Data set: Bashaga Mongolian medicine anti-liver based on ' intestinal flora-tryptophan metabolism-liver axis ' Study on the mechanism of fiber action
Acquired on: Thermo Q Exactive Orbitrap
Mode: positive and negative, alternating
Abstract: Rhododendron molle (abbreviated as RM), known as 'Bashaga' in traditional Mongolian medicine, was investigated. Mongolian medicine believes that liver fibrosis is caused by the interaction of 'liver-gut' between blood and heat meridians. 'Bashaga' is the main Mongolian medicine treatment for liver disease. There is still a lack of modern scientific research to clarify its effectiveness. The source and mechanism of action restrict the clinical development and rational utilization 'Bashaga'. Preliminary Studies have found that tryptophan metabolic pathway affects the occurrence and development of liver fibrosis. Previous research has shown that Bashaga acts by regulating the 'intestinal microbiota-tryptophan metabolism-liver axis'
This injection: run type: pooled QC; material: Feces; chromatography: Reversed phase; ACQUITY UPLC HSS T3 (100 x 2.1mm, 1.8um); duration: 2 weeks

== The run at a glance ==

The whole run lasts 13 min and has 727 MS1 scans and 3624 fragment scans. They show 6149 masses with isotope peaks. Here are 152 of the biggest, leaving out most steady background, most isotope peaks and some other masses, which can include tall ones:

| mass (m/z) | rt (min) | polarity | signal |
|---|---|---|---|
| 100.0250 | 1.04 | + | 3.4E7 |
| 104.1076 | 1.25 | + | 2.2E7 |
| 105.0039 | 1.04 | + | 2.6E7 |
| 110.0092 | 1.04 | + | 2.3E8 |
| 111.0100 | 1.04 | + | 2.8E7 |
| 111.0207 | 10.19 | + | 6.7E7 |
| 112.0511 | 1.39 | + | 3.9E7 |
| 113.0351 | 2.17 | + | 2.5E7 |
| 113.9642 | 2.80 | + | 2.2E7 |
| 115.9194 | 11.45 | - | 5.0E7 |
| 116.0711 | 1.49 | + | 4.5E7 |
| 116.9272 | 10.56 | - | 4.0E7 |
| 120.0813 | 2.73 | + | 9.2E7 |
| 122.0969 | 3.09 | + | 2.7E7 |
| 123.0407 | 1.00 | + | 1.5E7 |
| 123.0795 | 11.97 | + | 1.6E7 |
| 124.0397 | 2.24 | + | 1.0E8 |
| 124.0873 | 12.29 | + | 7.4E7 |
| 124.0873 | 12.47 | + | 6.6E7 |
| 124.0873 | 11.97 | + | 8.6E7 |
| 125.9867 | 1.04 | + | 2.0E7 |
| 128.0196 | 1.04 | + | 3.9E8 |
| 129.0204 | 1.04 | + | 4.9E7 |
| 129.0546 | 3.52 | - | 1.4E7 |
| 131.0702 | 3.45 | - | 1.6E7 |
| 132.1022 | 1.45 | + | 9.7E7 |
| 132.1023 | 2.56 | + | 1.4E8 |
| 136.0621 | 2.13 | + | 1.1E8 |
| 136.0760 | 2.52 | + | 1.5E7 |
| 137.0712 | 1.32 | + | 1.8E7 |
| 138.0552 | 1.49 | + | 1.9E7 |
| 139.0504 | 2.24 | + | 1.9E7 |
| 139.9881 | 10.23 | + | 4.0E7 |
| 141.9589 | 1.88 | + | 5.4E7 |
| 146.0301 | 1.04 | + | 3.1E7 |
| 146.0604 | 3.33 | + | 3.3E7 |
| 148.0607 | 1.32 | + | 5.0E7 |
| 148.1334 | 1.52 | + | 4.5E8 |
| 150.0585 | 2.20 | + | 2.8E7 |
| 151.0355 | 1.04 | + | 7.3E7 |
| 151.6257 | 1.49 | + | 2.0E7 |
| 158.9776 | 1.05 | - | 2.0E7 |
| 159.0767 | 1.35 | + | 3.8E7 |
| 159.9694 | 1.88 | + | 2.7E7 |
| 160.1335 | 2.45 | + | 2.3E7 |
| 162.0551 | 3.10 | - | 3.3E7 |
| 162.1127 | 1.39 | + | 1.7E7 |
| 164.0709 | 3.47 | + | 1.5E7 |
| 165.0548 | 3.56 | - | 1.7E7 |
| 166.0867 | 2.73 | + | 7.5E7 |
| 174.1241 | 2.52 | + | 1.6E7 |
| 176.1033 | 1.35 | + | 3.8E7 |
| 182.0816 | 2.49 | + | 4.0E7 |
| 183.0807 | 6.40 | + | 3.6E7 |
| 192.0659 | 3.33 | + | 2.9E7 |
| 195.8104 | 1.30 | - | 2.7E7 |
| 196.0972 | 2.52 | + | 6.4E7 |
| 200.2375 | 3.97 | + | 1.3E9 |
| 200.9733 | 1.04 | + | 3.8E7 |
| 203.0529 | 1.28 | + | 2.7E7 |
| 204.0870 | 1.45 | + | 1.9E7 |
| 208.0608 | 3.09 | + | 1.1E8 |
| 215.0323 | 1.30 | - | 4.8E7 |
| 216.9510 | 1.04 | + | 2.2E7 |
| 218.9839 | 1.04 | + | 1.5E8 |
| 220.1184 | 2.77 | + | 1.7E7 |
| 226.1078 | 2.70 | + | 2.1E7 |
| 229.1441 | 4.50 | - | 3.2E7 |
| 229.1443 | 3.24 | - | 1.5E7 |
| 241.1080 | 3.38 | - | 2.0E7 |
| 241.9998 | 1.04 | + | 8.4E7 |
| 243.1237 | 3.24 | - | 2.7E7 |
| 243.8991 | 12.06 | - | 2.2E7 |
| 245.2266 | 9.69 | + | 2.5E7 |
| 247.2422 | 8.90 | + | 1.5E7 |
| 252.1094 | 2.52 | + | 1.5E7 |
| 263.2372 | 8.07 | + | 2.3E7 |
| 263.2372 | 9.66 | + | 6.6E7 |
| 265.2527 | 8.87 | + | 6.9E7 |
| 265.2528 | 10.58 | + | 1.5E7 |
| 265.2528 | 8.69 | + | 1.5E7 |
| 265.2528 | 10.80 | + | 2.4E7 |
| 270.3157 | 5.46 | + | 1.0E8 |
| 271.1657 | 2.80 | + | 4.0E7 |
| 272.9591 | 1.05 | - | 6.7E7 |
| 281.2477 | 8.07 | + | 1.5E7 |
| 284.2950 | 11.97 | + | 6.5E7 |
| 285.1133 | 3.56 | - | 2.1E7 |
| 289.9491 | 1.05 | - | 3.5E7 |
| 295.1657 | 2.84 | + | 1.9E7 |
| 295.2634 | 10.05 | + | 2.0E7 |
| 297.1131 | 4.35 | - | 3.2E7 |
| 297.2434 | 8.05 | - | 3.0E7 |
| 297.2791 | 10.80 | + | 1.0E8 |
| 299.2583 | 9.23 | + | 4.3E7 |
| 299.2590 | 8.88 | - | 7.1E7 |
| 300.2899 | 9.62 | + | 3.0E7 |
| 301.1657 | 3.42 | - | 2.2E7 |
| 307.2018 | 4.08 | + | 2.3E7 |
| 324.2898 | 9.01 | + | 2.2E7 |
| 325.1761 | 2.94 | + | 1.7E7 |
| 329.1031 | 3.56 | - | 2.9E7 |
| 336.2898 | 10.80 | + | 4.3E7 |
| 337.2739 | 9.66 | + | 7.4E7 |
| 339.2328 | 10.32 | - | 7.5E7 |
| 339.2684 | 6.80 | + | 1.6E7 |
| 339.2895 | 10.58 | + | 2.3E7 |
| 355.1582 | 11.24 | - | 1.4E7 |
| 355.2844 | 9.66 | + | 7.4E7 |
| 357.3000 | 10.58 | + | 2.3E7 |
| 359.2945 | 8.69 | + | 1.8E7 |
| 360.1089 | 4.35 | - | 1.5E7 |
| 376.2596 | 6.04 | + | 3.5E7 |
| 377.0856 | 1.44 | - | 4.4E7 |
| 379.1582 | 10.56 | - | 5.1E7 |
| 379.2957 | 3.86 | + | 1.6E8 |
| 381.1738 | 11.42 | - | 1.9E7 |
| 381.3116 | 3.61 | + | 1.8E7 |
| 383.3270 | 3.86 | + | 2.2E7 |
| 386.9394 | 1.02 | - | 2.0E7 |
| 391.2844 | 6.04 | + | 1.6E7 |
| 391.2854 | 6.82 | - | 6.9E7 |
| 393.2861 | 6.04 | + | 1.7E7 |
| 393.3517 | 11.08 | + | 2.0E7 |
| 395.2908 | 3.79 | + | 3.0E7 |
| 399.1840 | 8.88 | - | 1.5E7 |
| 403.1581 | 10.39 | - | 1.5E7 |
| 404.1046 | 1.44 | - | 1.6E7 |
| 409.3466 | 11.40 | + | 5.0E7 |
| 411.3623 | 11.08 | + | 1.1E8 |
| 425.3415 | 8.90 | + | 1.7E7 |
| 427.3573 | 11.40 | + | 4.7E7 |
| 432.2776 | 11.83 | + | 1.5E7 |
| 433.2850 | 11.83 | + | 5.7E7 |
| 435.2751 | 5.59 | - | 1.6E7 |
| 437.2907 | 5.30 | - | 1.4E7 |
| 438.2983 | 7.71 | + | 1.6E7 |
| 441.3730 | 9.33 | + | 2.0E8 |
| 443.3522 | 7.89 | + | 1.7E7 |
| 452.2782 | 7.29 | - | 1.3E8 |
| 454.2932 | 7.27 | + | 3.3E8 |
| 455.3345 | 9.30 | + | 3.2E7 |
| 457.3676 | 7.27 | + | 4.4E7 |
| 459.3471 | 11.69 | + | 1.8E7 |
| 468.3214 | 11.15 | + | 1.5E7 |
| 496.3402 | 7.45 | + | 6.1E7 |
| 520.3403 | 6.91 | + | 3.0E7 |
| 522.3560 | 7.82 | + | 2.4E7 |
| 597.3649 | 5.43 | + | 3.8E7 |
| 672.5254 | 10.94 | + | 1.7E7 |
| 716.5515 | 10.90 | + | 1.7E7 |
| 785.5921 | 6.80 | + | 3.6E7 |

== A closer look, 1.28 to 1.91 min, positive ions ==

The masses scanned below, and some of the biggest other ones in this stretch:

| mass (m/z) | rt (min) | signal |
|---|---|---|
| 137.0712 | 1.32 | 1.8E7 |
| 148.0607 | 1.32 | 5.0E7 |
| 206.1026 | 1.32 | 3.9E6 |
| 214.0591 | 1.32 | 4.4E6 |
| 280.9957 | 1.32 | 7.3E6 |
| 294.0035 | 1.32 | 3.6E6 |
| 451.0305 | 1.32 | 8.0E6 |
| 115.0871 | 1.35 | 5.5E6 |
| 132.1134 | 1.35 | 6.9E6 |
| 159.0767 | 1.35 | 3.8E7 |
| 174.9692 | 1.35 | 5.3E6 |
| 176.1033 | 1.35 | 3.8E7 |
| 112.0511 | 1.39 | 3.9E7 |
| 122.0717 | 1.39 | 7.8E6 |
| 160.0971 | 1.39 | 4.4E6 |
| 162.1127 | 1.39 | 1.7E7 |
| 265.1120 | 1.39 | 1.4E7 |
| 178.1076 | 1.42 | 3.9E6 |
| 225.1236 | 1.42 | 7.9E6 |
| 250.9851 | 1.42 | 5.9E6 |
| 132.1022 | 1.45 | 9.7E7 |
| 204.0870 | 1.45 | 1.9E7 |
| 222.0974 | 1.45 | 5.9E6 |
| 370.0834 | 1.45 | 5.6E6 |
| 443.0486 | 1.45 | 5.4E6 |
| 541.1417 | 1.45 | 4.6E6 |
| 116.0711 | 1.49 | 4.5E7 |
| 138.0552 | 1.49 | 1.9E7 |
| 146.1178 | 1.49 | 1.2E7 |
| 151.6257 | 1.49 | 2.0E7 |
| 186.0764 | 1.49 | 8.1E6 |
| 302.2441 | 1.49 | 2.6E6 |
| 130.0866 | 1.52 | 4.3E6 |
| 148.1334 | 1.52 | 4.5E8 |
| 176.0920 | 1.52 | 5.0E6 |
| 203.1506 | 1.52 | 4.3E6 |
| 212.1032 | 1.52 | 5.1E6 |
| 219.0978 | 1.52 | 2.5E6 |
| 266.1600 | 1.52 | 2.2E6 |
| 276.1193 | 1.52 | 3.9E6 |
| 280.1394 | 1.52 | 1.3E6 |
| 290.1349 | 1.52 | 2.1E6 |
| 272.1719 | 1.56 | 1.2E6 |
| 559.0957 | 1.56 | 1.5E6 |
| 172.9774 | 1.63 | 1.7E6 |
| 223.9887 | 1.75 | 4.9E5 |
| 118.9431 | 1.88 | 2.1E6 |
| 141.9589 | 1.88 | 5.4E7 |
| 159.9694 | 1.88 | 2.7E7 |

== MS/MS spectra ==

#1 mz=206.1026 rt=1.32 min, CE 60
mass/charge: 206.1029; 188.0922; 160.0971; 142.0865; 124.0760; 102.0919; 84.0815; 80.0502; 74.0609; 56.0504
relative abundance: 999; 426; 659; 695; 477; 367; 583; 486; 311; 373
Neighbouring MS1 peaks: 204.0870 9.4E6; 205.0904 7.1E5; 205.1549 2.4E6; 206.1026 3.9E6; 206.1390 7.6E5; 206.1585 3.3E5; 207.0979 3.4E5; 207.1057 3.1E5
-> C8H16NO5+; most likely C8H15NO5 as [M+H]+. No structure assigned.
Peak formulas, by exact mass: 56.0504: C3H6N+ (loss of C5H10O5); 74.0609: C3H8NO+ (loss of C5H8O4); 80.0502: C5H6N+; 84.0815: C5H10N+ (loss of C3H6O5); 102.0919: C5H12NO+ (loss of C3H4O4); 124.0760: C7H10NO+; 142.0865: C7H12NO2+ (loss of CH2O2 + H2O); 160.0971: C7H14NO3+ (loss of CH2O2); 188.0922: C8H14NO4+ (loss of H2O); 206.1029: precursor
Ranked candidates for C8H15NO5 [M+H]+: Casuarine, OCC1C(O)C(O)C2C(O)C(O)CN12 (0.10); something else (0.90)

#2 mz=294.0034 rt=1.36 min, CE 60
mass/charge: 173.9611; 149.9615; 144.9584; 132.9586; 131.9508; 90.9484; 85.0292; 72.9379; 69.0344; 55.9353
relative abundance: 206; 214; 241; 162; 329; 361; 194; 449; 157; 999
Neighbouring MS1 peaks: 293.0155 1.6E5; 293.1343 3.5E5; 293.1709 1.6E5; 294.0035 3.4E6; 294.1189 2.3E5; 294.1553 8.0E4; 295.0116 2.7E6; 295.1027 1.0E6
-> Reads as inorganic or metal-containing ion.

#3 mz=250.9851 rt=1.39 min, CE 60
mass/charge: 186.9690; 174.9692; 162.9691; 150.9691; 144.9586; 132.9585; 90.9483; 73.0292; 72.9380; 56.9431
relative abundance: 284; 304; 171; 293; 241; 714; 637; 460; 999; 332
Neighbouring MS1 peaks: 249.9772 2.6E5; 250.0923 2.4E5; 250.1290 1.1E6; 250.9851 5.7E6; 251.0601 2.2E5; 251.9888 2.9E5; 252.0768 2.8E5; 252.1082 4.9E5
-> Reads as inorganic or metal-containing ion.

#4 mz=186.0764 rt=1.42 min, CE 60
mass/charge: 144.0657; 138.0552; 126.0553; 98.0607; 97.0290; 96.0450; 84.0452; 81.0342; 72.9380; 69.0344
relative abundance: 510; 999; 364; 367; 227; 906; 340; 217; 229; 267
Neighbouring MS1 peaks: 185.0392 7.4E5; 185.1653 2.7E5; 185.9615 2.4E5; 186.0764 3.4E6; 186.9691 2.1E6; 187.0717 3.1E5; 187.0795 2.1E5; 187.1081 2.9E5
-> C8H12NO4+; most likely C8H15NO6 as [M+H-2H2O]+. No structure assigned.
Peak formulas, by exact mass: 69.0344: C4H5O+ (loss of C4H7NO3); 81.0342: C5H5O+ (loss of C3H7NO3); 84.0452: C4H6NO+ (loss of C4H6O3); 96.0450: C5H6NO+ (loss of C3H6O3); 97.0290: C5H5O2+ (loss of C3H7NO2); 98.0607: C5H8NO+ (loss of C3H4O3); 126.0553: C6H8NO2+ (loss of C2H4O2); 138.0552: C7H8NO2+ (loss of CH4O2); 144.0657: C6H10NO3+ (loss of C2H2O)
Ranked candidates: N-acetylglucosamine, CC(=O)NC1C(O)OC(CO)C(O)C1O as [M+H-2H2O]+ (0.27); CC(=O)NC1C2OCC(O2)C(O)C1O as [M+H-H2O]+ (0.17); N-Acetyl-D-Mannosamine, CC(=O)NC(C=O)C(O)C(O)C(O)CO as [M+H-2H2O]+ (0.13); CC(=O)NC1=CC(O)C(CO)OC1O as [M+H-H2O]+ (0.04); something else (0.39)

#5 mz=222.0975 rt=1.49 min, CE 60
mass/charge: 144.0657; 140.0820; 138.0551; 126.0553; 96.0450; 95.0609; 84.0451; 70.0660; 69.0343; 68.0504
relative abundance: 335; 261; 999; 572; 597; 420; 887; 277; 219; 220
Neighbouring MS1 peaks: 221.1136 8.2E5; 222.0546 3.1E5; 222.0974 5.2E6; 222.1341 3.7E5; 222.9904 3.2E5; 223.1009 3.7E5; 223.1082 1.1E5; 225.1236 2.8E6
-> Elutes with scan 4, and together they fit one molecule, C8H15NO6, as [M+H-2H2O]+ there and [M+H]+ here. [M+H]+ of C8H15NO6; a weak lead is N-acetylglucosamine, CC(=O)NC1C(O)OC(CO)C(O)C1O or something close to it. Likely class: Organooxygen compounds.
Peak formulas, by exact mass: 68.0504: C4H6N+ (loss of C4H10O6); 69.0343: C4H5O+ (loss of C4H11NO5); 70.0660: C4H8N+ (loss of C4H8O6); 84.0451: C4H6NO+ (loss of C4H10O5); 96.0450: C5H6NO+; 126.0553: C6H8NO2+; 138.0551: C7H8NO2+; 144.0657: C6H10NO3+ (loss of C2H6O3)
Ranked candidates for C8H15NO6 [M+H]+: N-acetylglucosamine, CC(=O)NC1C(O)OC(CO)C(O)C1O (0.19); something else (0.81)

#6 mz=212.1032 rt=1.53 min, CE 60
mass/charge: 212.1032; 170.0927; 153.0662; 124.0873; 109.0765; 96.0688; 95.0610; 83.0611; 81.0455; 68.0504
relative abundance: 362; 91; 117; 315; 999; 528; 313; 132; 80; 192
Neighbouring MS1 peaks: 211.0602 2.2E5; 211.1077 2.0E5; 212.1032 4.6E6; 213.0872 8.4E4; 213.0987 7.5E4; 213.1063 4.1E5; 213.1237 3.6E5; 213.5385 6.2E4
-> [M+H]+ of C9H13N3O3, probably N-Acetyl-3-methylhistidine, CC(=O)NC(Cc1cncn1C)C(=O)O. Likely class: Carboxylic acids and derivatives.
Peak formulas, by exact mass: 68.0504: C4H6N+ (loss of C5H8N2O3); 81.0455: C4H5N2+ (piece *c1cncn1C); 83.0611: C4H7N2+ (piece *c1cncn1C); 95.0610: C5H7N2+ (piece *Cc1cncn1C); 109.0765: C6H9N2+ (loss of C3H5NO3); 124.0873: C6H10N3+ (loss of C3H4O3); 153.0662: C7H9N2O2+ (piece *C(Cc1cncn1C)C(=O)O); 170.0927: C7H12N3O2+ (loss of C2H2O); 212.1032: precursor
Ranked candidates for C9H13N3O3 [M+H]+: N-Acetyl-3-methylhistidine, CC(=O)NC(Cc1cncn1C)C(=O)O (0.78); N-Acetyl-1-methyl-histidine, CC(=O)NC(Cc1cn(C)cn1)C(=O)O (0.03); something else (0.19)

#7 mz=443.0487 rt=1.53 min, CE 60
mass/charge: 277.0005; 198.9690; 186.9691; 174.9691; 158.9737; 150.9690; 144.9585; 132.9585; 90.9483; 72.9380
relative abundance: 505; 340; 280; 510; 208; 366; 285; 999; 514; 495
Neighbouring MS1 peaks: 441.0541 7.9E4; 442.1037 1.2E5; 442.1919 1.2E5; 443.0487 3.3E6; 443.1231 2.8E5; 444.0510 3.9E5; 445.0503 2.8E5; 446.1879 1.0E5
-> Reads as inorganic or metal-containing ion.

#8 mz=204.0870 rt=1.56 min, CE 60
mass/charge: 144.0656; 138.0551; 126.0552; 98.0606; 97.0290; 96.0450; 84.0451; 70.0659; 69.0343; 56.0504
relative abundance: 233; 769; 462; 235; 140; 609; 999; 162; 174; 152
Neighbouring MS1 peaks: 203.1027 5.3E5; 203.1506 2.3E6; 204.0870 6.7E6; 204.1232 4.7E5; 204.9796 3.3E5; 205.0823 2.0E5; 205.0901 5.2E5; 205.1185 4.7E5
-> Elutes with scan 5, and the two masses fit one molecule, C8H15NO6, as [M+H]+ there and [M+H-H2O]+ here. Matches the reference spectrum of N-acetylglucosamine. Formula C8H15NO6, ion [M+H-H2O]+, structure CC(=O)NC1C(O)OC(CO)C(O)C1O. Ambiguous: N-Acetyl-D-Mannosamine (CC(=O)NC(C=O)C(O)C(O)C(O)CO) fits too. Belongs to Organic oxygen compounds > Organooxygen compounds.
Peak formulas, by exact mass: 56.0504: C3H6N+ (loss of C5H8O5); 69.0343: C4H5O+ (loss of C4H9NO4); 70.0659: C4H8N+ (loss of C4H6O5); 84.0451: C4H6NO+ (loss of C4H8O4); 96.0450: C5H6NO+ (loss of C3H8O4); 97.0290: C5H5O2+ (loss of C3H9NO3); 98.0606: C5H8NO+ (loss of C3H6O4); 126.0552: C6H8NO2+ (loss of C2H6O3); 138.0551: C7H8NO2+; 144.0656: C6H10NO3+ (loss of C2H4O2)

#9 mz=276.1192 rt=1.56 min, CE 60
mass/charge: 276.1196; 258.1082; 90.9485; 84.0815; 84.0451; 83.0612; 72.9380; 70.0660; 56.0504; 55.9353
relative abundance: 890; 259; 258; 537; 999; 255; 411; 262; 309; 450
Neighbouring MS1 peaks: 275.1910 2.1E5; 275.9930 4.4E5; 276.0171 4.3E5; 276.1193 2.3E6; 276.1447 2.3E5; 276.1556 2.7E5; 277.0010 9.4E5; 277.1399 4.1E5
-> Best ion formula, uncertain: C10H18N3O6+. This spectrum alone may not be enough to confirm it.
Peak formulas, by exact mass: 56.0504: C3H6N+; 70.0660: C4H8N+; 83.0612: C4H7N2+ (loss of C6H11NO6); 84.0451: C4H6NO+ (loss of C6H12N2O5); 84.0815: C5H10N+ (loss of C5H8N2O6); 276.1196: precursor

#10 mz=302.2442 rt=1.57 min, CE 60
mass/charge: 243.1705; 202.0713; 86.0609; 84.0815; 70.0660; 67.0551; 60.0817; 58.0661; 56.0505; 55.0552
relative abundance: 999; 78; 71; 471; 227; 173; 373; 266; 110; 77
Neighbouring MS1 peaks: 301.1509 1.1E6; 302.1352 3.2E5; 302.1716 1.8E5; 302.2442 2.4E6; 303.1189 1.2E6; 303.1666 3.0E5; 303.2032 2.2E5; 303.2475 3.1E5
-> Best ion formula, uncertain: C15H32N3O3+.
Peak formulas, by exact mass: 55.0552: C4H7+; 56.0505: C3H6N+; 58.0661: C3H8N+; 60.0817: C3H10N+; 67.0551: C5H7+; 70.0660: C4H8N+; 84.0815: C5H10N+; 86.0609: C4H8NO+

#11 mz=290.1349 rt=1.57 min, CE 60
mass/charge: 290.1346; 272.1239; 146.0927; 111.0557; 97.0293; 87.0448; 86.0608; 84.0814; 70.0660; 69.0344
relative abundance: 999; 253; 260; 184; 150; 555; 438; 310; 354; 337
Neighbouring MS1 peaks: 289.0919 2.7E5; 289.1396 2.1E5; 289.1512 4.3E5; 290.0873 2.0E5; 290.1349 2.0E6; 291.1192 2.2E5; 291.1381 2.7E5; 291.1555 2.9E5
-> The ion is C11H20N3O6+. This scan alone may not settle the call.
Peak formulas, by exact mass: 69.0344: C4H5O+; 70.0660: C4H8N+; 84.0814: C5H10N+; 86.0608: C4H8NO+; 87.0448: C4H7O2+; 97.0293: C5H5O2+ (loss of C6H15N3O4); 111.0557: C5H7N2O+ (loss of C6H13NO5); 146.0927: C5H12N3O2+ (loss of C6H8O4); 290.1346: precursor

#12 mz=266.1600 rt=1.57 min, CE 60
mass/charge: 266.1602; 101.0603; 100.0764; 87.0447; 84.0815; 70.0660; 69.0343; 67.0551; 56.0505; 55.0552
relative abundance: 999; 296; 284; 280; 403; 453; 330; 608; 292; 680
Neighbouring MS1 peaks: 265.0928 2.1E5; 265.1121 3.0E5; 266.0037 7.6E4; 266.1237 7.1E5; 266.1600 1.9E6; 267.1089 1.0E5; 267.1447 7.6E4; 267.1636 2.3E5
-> C11H24NO6+; most likely C11H23NO6 as [M+H]+. No structure assigned.
Peak formulas, by exact mass: 55.0552: C4H7+; 56.0505: C3H6N+; 67.0551: C5H7+; 69.0343: C4H5O+; 70.0660: C4H8N+ (loss of C7H16O6); 84.0815: C5H10N+ (loss of C6H14O6); 87.0447: C4H7O2+ (loss of C7H17NO4); 100.0764: C5H10NO+ (loss of C6H14O5); 101.0603: C5H9O2+ (loss of C6H15NO4); 266.1602: precursor

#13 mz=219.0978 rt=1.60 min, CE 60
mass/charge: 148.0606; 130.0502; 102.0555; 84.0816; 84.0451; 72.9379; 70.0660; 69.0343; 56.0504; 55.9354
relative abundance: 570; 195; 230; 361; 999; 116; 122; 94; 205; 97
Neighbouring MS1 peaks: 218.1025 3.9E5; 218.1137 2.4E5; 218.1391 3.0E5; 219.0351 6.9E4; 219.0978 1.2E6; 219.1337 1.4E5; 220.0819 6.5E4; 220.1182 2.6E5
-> Likely Alanine glutamate, CC(N)C(=O)NC(CCC(=O)O)C(=O)O or a close isomer (C8H14N2O5, [M+H]+). Likely class: Carboxylic acids and derivatives.
Peak formulas, by exact mass: 56.0504: C3H6N+ (loss of C5H9NO5); 69.0343: C4H5O+ (loss of C4H10N2O4); 70.0660: C4H8N+ (loss of C4H7NO5); 84.0451: C4H6NO+ (loss of C4H9NO4); 84.0816: C5H10N+ (loss of C3H5NO5); 102.0555: C4H8NO2+ (loss of C4H7NO3); 130.0502: C5H8NO3+ (loss of C3H7NO2); 148.0606: C5H10NO4+ (loss of C3H5NO)

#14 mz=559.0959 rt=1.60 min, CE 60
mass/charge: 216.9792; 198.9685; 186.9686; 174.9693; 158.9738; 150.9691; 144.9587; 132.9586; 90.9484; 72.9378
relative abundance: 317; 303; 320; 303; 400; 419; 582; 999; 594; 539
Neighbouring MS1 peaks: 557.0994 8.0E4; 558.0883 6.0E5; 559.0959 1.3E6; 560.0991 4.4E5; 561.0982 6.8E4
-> Reads as inorganic or metal-containing ion.

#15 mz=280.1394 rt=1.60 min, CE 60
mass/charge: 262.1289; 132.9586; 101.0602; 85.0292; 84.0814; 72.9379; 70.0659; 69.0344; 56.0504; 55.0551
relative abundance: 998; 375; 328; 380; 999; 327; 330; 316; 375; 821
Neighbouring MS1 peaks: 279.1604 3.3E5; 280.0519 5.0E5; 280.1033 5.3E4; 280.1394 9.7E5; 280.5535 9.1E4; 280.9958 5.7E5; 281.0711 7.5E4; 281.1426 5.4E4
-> C11H22NO7+; most likely C11H21NO7 as [M+H]+. No structure assigned.
Peak formulas, by exact mass: 55.0551: C4H7+; 56.0504: C3H6N+; 69.0344: C4H5O+; 70.0659: C4H8N+; 84.0814: C5H10N+ (loss of C6H12O7); 85.0292: C4H5O2+ (loss of C7H17NO5); 101.0602: C5H9O2+ (loss of C6H13NO5); 262.1289: C11H20NO6+ (loss of H2O)
Ranked candidates for C11H21NO7 [M+H]+: O=C(O)CCCCNCC(=O)C(O)C(O)C(O)CO (0.18); O=C(O)CCCCNCC1(O)OC(CO)C(O)C1O (in silico) (0.11); something else (0.71)

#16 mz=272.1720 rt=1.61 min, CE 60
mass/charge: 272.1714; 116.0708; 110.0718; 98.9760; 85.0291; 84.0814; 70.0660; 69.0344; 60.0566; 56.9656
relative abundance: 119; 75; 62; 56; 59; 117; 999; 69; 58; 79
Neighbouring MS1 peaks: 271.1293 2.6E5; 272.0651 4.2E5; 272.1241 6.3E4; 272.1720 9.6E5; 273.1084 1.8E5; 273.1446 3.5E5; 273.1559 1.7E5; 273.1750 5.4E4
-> C11H22N5O3+; most likely C11H21N5O3 as [M+H]+. No structure assigned. Likely class: Carboxylic acids and derivatives.
Peak formulas, by exact mass: 69.0344: C4H5O+; 70.0660: C4H8N+; 84.0814: C5H10N+ (loss of C6H12N4O3); 85.0291: C4H5O2+ (loss of C7H17N5O); 110.0718: C5H8N3+ (loss of C6H14N2O3); 116.0708: C5H10NO2+ (loss of C6H12N4O); 272.1714: precursor
Ranked candidates for C11H21N5O3 [M+H]+: NC(N)=NCCCC(N)C(=O)N1CCCC1C(=O)O (0.40); Prolylarginine, N=C(N)NCCCC(NC(=O)C1CCCN1)C(=O)O (0.07); something else (0.53)

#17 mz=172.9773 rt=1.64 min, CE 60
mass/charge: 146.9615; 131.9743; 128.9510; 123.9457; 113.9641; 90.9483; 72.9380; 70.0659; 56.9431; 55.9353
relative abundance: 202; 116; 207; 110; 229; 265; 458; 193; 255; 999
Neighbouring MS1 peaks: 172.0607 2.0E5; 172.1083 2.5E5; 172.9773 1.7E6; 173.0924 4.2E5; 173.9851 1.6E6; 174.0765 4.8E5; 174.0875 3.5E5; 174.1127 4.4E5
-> Reads as inorganic or metal-containing ion.

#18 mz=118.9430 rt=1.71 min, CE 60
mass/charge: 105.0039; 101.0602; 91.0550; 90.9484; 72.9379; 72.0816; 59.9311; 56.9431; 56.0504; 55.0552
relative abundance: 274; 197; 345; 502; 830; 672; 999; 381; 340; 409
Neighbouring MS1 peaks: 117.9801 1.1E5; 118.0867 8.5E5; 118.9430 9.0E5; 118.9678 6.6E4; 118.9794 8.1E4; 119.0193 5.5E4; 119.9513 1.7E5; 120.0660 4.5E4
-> Reads as inorganic or metal-containing ion.

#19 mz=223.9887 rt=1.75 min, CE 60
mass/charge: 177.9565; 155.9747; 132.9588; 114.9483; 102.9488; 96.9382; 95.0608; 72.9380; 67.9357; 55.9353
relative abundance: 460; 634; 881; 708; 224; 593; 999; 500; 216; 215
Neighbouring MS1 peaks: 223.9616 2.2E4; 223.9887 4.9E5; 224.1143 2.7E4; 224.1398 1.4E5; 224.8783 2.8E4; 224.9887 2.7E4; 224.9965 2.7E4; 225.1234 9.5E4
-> Reads as inorganic or metal-containing ion.

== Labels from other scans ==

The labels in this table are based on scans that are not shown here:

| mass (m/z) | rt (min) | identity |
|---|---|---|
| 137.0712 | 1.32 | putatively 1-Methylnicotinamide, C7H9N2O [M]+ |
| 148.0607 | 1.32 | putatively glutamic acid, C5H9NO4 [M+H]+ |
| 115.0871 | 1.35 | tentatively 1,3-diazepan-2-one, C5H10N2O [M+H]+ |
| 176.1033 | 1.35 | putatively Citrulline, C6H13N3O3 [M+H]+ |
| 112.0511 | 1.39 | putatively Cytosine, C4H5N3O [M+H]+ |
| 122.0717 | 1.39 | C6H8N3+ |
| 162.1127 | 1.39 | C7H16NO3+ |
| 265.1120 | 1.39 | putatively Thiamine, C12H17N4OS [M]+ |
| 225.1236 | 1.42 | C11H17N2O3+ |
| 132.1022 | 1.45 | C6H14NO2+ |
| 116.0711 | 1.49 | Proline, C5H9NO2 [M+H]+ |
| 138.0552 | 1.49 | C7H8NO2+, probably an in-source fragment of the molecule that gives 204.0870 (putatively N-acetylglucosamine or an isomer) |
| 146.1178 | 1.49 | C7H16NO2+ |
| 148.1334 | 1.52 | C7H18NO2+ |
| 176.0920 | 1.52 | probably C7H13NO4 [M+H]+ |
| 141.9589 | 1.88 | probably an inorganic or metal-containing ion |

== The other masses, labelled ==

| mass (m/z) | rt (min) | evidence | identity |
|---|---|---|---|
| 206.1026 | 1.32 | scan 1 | probably C8H15NO5 [M+H]+ |
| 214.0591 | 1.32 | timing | probably [M+K]+ of the molecule that gives 176.1033 (putatively Citrulline) |
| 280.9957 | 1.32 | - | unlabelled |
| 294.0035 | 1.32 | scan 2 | probably an inorganic or metal-containing ion |
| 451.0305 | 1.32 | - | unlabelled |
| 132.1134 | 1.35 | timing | probably [M+NH4]+ of the molecule that gives 115.0871 (tentatively 1,3-diazepan-2-one) |
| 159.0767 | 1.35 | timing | probably [M+H-NH3]+ of the molecule that gives 176.1033 (putatively Citrulline) |
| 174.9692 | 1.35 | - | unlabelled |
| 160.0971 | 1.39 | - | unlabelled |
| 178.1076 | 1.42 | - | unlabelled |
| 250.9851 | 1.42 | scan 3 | probably an inorganic or metal-containing ion |
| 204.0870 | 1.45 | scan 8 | putatively N-acetylglucosamine or an isomer, C8H15NO6 [M+H-H2O]+ |
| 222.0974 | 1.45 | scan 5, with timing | probably [M+H]+ of the molecule that gives 204.0870 (putatively N-acetylglucosamine or an isomer) |
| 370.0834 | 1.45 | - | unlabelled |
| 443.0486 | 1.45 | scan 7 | probably an inorganic or metal-containing ion |
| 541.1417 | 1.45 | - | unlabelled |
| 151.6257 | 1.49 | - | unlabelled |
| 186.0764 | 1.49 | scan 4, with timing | probably [M+H-2H2O]+ of the molecule that gives 204.0870 (putatively N-acetylglucosamine or an isomer) |
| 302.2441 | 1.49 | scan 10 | tentatively C15H32N3O3+ |
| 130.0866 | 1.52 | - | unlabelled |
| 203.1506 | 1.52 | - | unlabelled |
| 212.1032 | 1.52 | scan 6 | likely N-Acetyl-3-methylhistidine, C9H13N3O3 [M+H]+ |
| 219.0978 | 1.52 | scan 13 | likely Alanine glutamate or an isomer, C8H14N2O5 [M+H]+ |
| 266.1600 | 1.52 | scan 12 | probably C11H23NO6 [M+H]+ |
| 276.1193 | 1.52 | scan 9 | tentatively C10H18N3O6+ |
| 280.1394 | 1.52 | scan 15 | probably C11H21NO7 [M+H]+ |
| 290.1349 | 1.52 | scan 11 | probably C11H20N3O6+ |
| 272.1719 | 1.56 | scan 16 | probably C11H21N5O3 [M+H]+ |
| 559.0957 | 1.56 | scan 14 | probably an inorganic or metal-containing ion |
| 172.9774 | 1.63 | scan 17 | probably an inorganic or metal-containing ion |
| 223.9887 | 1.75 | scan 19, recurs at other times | probably an inorganic or metal-containing ion (perhaps background, or a peak's tail) |
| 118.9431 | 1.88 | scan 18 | probably an inorganic or metal-containing ion |
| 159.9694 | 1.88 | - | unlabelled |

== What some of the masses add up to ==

- At 1.35 min, 3 masses probably come from one molecule, putatively Citrulline (C6H13N3O3): 176.1033 [M+H]+, 214.0591 [M+K]+ and 159.0767 [M+H-NH3]+.
- At 1.35 min, 2 masses probably come from one molecule, tentatively 1,3-diazepan-2-one (C5H10N2O): 115.0871 [M+H]+ and 132.1134 [M+NH4]+.
- At 1.45 min, 4 masses probably come from one molecule, putatively N-acetylglucosamine or an isomer (C8H15NO6): 204.0870 [M+H-H2O]+, 222.0974 [M+H]+, 186.0764 [M+H-2H2O]+ and 138.0552 fragment.